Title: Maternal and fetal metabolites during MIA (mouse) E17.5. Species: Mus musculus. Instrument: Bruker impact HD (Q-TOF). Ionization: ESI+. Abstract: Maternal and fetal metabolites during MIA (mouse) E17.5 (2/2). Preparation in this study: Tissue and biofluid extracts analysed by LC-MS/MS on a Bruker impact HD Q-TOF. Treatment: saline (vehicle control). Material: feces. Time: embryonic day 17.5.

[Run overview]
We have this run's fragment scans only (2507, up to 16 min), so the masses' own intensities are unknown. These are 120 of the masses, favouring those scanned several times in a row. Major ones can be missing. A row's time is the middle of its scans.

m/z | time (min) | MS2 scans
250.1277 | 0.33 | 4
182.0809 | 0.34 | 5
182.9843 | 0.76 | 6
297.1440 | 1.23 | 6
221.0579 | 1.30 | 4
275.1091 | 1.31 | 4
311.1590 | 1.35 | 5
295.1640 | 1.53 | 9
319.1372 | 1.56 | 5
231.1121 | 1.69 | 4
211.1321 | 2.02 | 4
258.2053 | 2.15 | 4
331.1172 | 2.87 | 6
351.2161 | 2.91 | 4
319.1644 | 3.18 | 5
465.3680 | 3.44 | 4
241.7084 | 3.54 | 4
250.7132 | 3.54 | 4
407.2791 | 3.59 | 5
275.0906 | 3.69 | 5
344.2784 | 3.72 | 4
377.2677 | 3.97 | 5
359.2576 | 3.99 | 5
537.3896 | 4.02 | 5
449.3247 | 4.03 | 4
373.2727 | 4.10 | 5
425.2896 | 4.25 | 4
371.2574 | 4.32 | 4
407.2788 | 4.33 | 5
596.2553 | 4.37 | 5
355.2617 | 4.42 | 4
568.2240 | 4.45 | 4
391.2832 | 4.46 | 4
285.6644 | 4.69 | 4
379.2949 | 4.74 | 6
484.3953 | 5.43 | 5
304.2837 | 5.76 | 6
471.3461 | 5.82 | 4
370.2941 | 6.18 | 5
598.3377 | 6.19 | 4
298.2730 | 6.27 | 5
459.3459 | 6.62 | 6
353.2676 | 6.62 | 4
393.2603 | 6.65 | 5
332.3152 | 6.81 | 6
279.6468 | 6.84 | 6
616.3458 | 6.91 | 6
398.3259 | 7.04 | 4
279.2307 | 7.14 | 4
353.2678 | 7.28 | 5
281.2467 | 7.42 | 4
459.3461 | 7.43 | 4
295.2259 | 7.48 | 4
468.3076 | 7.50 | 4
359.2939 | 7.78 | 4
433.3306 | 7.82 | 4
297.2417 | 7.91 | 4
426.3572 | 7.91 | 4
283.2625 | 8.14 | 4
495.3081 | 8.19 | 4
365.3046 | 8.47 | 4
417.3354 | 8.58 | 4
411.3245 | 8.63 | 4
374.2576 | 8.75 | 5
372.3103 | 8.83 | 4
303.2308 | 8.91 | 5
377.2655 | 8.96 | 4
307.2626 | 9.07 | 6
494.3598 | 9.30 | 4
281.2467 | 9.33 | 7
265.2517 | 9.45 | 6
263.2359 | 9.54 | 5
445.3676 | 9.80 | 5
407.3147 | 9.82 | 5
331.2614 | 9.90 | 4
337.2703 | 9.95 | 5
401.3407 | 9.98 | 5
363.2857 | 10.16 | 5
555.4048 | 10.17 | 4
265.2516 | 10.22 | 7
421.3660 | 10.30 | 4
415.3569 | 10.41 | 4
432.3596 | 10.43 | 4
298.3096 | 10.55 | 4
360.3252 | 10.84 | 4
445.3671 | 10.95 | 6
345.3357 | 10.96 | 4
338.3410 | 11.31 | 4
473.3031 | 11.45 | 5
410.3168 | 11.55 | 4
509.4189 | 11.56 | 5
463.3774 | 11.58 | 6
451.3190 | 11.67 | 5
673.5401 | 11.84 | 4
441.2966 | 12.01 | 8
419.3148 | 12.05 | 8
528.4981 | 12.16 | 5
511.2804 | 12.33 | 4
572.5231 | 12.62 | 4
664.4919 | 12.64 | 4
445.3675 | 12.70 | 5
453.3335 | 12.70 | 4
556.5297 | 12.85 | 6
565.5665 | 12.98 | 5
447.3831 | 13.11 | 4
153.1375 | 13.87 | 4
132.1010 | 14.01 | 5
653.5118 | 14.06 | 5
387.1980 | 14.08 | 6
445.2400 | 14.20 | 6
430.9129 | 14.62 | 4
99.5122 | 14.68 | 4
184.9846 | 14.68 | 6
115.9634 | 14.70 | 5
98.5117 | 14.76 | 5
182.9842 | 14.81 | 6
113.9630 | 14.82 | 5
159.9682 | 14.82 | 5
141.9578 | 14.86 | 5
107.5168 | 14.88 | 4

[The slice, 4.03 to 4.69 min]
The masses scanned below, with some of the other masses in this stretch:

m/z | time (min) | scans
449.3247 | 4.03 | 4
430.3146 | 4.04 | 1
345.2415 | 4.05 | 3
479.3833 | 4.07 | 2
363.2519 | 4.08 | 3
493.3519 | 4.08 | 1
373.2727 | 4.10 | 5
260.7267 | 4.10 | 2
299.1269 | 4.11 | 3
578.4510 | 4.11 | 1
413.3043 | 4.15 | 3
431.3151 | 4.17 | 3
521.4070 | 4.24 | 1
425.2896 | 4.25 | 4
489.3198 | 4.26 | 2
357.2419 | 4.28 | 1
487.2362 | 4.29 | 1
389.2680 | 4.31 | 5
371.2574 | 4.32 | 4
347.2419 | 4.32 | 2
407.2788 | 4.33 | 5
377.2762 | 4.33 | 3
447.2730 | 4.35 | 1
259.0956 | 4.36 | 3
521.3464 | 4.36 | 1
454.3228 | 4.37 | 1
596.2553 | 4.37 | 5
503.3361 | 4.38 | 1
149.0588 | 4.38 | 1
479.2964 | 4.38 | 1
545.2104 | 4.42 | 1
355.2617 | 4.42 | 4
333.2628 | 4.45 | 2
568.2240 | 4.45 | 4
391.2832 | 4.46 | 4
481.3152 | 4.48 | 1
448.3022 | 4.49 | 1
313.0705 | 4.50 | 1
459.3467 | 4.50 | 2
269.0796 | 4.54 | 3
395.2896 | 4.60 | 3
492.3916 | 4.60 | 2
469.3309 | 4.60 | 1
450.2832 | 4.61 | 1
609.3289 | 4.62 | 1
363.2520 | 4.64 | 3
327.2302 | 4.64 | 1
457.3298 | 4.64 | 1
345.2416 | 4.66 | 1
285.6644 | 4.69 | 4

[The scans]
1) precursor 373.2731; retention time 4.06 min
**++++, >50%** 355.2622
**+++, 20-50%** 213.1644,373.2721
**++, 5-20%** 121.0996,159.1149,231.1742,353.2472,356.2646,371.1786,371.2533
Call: Ion formula C24H37O3+; adduct and structure open.

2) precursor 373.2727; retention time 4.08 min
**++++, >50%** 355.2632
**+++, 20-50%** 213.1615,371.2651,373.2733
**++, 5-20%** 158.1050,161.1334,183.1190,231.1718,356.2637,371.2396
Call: Ion formula C24H37O3+; adduct and structure open.

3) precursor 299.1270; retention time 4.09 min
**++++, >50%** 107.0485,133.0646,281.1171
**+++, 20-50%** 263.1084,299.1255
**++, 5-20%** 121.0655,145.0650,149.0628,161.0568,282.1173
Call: [M+H]+ of C18H18O4; a weak lead is Enterolactone, O=C1OCC(Cc2cccc(O)c2)C1Cc1cccc(O)c1 or something close to it. This scan alone may not settle the call. (p = 0.64).
Peak formulas, by exact mass:
  299.1255: C18H19O4+ precursor
  281.1171: C18H17O3+ (H2O lost)
  145.0650: C10H9O+
  133.0646: C9H9O+
  107.0485: C7H7O+
Ranked candidates for C18H18O4 [M+H]+:
  Enterolactone, O=C1OCC(Cc2cccc(O)c2)C1Cc1cccc(O)c1, p=31%
  3,4-bis[(4-hydroxyphenyl)methyl]oxolan-2-one, O=C1OCC(Cc2ccc(O)cc2)C1Cc1ccc(O)cc1, p=8%
  not listed, p=61%

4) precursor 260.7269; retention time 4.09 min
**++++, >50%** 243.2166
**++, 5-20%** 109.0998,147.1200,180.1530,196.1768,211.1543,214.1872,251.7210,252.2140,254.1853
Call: Not annotated.

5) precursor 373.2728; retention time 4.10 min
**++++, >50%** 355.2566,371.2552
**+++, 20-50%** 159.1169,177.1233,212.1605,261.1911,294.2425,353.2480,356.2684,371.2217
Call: Ion formula C24H37O3+; adduct and structure open. Some main peaks are unassigned, so the spectrum may be mixed.

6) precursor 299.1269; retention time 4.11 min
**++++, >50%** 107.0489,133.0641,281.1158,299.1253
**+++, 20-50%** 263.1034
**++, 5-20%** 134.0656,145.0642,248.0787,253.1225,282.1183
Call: Formula C18H18O4, ion [M+H]+. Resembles Enterolactone (Oc1cccc(CC2C(=O)OCC2Cc2cccc(O)c2)c1) but not peak for peak; possibly an isomer. Class: Lignans, neolignans and related compounds > Furanoid lignans.
Peak formulas, by exact mass:
  299.1253: C18H19O4+ precursor
  281.1158: C18H17O3+ (H2O lost)
  253.1225: C17H17O2+ (CH2O2 lost)
  145.0642: C10H9O+
  133.0641: C9H9O+
  107.0489: C7H7O+

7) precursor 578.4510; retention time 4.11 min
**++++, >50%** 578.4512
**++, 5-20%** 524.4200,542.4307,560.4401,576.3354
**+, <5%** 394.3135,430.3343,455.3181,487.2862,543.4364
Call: Tentative composition C33H60N3O5+.

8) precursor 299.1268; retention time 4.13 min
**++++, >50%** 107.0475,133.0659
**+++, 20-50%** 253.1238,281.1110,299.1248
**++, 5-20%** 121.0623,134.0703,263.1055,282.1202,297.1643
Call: Tentatively Enterolactone, O=C1OCC(Cc2cccc(O)c2)C1Cc1cccc(O)c1 (C18H18O4, [M+H]+). Some main peaks are unassigned, so the spectrum may be mixed.

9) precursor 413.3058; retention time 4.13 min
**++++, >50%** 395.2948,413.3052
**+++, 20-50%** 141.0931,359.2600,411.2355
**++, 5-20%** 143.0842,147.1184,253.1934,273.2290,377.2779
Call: Ion formula C27H41O3+; adduct and structure open. This scan alone may not settle the call.

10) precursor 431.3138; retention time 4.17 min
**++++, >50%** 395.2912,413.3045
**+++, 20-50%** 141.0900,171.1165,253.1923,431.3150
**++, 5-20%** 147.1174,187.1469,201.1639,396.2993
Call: Ion formula C27H43O4+; adduct and structure open. (p = 0.99).
Peak formulas, by exact mass:
  431.3150: C27H43O4+ precursor
  413.3045: C27H41O3+ (H2O lost)
  396.2993: C27H40O2+•
  395.2912: C27H39O2+ (2 H2O lost)
  201.1639: C15H21+
  187.1469: C14H19+
  171.1165: C13H15+
  141.0900: C8H13O2+

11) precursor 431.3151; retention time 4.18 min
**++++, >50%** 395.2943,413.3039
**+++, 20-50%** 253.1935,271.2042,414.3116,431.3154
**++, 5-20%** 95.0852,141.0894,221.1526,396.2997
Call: Level 3: related to the [M+H-2H2O]+ ion of 5beta-Bufol, CC(CCCC(C)(O)CO)C1CCC2C3C(O)CC4CC(O)CCC4(C)C3CC(O)C12C, with +O -H2 (+13.9793 Da). Ion formula C27H43O4+. The scaffold is a hypothesis.
Peak formulas, by exact mass:
  431.3154: C27H43O4+ precursor
  414.3116: C27H42O3+•
  413.3039: C27H41O3+ (H2O lost)
  395.2943: C27H39O2+ (2 H2O lost)
  271.2042: C19H27O+
  253.1935: C19H25+
  95.0852: C7H11+

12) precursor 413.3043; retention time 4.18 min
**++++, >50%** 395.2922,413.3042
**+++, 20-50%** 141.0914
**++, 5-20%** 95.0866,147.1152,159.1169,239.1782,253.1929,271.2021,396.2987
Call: Ion formula C27H41O3+; adduct and structure open. This scan alone may not settle the call. (p = 0.97).
Peak formulas, by exact mass:
  413.3042: C27H41O3+ precursor
  395.2922: C27H39O2+ (H2O lost)
  253.1929: C19H25+
  239.1782: C18H23+
  159.1169: C12H15+
  141.0914: C8H13O2+

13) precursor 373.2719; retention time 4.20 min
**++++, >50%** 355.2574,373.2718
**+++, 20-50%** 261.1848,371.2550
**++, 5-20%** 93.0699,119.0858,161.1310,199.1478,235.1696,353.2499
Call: Tentative composition C24H37O3+.

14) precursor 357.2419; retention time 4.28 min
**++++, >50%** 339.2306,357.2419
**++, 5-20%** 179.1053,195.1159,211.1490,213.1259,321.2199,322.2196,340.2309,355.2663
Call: Ion formula C23H33O3+; adduct and structure open. (p = 0.99).
Peak formulas, by exact mass:
  357.2419: C23H33O3+ precursor
  339.2306: C23H31O2+ (H2O lost)
  321.2199: C23H29O+ (2 H2O lost)
  213.1259: C15H17O+
  195.1159: C15H15+
  179.1053: C11H15O2+

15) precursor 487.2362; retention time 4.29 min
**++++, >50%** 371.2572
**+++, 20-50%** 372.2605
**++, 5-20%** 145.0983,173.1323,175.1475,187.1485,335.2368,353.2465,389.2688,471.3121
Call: Tentative composition C24H39O8S+. This scan alone may not settle the call. Some main peaks are unassigned, so the spectrum may be mixed.

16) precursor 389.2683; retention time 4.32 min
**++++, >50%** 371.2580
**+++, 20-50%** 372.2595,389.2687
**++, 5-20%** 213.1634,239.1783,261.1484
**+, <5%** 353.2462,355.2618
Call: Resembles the [M+H-2H2O]+ spectrum of a known compound (CC(CCCC(=O)O)C1CCC2C3C(O)CC4CC(O)CCC4(C)C3CC(O)C12C, m/z 387.2894); the precursor differs by +O -CH2. That gives C24H37O4+. Treat the relationship as a lead only.
Peak formulas, by exact mass:
  389.2687: C24H37O4+ precursor
  371.2580: C24H35O3+ (H2O lost)
  353.2462: C24H33O2+ (2 H2O lost)
  261.1484: C16H21O3+
  239.1783: C18H23+
  213.1634: C16H21+

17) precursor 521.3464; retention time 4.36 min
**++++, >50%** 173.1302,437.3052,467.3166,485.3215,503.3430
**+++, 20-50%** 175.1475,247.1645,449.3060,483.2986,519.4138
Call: Tentative composition C30H49O7+. Some main peaks are unassigned, so the spectrum may be mixed.

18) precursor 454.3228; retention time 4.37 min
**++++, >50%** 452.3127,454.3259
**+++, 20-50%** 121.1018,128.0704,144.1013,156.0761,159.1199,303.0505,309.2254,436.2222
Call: By mass alone: 156.0761 C6H10N3O2+, 144.1013 C7H14NO2+, 128.0704 C6H10NO2+.

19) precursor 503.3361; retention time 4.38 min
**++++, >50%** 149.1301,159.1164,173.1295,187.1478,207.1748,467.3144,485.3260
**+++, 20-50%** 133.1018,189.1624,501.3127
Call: Neutral losses: H2O to 485.3260, 2 H2O to 467.3144. By mass alone: 159.1164 C12H15+.

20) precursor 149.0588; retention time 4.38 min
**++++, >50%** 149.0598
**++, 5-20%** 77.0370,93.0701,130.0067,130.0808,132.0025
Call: Tentative composition C9H9O2+. May be an in-source fragment.

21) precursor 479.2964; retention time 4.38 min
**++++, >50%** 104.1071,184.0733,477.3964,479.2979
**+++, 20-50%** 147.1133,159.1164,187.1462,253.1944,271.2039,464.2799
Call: By mass alone: 159.1164 C12H15+, 104.1071 C5H14NO+. Commonly read as 104.1071 (choline), though other structures fit.

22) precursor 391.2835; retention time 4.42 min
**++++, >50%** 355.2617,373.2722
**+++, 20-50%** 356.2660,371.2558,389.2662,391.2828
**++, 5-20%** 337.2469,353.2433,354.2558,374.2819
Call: Ion formula C24H39O4+; adduct and structure open. (p = 1.00). Class: Steroids and steroid derivatives.
Peak formulas, by exact mass:
  391.2828: C24H39O4+ precursor
  374.2819: C24H38O3+•
  373.2722: C24H37O3+ (H2O lost)
  355.2617: C24H35O2+ (2 H2O lost)

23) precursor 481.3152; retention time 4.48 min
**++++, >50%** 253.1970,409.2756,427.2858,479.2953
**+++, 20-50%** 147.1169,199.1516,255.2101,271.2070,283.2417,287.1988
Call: By mass alone: 147.1169 C11H15+.

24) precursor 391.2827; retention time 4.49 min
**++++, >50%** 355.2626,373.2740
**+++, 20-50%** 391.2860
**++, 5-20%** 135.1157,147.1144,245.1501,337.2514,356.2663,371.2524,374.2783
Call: Ion formula C24H39O4+; adduct and structure open. (p = 1.00).
Peak formulas, by exact mass:
  391.2860: C24H39O4+ precursor
  373.2740: C24H37O3+ (H2O lost)
  355.2626: C24H35O2+ (2 H2O lost)
  337.2514: C24H33O+ (3 H2O lost)
  135.1157: C10H15+

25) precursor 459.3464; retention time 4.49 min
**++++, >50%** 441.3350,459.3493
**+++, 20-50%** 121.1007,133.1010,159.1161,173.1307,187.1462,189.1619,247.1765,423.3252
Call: Neutral losses: H2O to 441.3350, 2 H2O to 423.3252. By mass alone: 159.1161 C12H15+, 133.1010 C10H13+, 121.1007 C9H13+.

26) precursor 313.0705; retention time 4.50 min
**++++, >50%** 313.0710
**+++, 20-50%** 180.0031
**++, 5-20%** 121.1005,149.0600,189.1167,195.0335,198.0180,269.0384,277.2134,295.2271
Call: Tentative composition C17H13O6+.

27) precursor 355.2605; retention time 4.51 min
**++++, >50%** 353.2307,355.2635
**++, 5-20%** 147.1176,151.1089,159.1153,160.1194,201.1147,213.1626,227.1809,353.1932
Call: Ion formula C24H35O2+; adduct and structure open. This scan alone may not settle the call.

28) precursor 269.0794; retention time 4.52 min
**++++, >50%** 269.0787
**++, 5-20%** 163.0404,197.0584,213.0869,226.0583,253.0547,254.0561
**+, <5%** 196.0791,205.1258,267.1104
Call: Tentative composition C16H13O4+.

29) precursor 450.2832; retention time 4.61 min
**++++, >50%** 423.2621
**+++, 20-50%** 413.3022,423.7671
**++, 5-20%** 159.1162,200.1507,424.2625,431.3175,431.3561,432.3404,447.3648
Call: Tentative composition C25H40NO6+.

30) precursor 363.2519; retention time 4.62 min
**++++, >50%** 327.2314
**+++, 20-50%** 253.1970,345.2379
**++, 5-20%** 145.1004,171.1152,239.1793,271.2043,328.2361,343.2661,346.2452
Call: Ion formula C22H35O4+; adduct and structure open. This scan alone may not settle the call.

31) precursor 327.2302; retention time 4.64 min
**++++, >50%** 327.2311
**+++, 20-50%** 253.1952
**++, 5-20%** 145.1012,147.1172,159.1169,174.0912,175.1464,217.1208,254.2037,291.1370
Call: Tentative composition C22H31O2+.

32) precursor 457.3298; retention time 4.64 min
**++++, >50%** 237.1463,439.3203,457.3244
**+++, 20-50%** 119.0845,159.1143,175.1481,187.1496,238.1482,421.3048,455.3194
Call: By mass alone: 119.0845 C9H11+.

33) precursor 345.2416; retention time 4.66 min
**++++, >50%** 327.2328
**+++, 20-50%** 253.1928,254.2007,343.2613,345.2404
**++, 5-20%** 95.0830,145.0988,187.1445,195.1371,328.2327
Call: Ion formula C22H33O3+; adduct and structure open.

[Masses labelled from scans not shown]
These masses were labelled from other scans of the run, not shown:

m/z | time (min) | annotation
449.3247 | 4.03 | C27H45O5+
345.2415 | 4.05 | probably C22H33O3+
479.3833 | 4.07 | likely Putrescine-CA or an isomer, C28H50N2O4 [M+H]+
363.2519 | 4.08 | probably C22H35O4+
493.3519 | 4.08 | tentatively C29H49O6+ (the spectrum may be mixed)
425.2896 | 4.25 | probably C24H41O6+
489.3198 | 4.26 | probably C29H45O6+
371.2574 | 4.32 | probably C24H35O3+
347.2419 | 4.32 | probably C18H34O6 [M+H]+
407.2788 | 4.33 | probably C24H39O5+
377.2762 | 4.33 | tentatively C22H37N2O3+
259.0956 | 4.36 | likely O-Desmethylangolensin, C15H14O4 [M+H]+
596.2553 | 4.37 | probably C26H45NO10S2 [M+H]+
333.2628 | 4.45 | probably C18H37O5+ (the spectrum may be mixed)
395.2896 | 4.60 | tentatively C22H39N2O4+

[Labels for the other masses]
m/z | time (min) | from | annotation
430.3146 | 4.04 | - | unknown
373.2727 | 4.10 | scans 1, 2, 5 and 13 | probably C24H37O3+
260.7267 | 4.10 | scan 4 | unknown
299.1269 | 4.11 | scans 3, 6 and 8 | tentatively Enterolactone or an isomer, C18H18O4 [M+H]+
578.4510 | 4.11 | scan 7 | tentatively C33H60N3O5+
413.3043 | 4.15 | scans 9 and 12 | probably C27H41O3+
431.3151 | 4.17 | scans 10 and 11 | C27H43O4+
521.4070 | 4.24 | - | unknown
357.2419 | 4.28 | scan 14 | C23H33O3+
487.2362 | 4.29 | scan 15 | tentatively C24H39O8S+ (the spectrum may be mixed)
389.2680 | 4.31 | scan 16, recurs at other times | C24H37O4+ (perhaps background, or a peak's tail)
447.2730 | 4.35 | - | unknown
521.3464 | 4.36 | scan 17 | tentatively C30H49O7+ (the spectrum may be mixed)
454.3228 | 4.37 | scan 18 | unknown
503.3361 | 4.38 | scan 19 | unknown
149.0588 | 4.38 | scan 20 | tentatively C9H9O2+
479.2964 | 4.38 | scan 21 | unknown
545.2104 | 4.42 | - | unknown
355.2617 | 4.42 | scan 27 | probably C24H35O2+
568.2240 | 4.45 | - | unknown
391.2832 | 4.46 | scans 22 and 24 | C24H39O4+
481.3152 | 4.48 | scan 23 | unknown
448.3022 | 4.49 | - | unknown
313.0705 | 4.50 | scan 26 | tentatively C17H13O6+
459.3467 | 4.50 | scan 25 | unknown
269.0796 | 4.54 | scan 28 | tentatively C16H13O4+
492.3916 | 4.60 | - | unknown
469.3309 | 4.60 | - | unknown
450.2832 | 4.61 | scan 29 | tentatively C25H40NO6+
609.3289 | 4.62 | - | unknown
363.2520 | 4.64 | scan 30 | probably C22H35O4+
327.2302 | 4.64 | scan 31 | tentatively C22H31O2+
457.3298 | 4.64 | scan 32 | unknown
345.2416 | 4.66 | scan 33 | probably C22H33O3+
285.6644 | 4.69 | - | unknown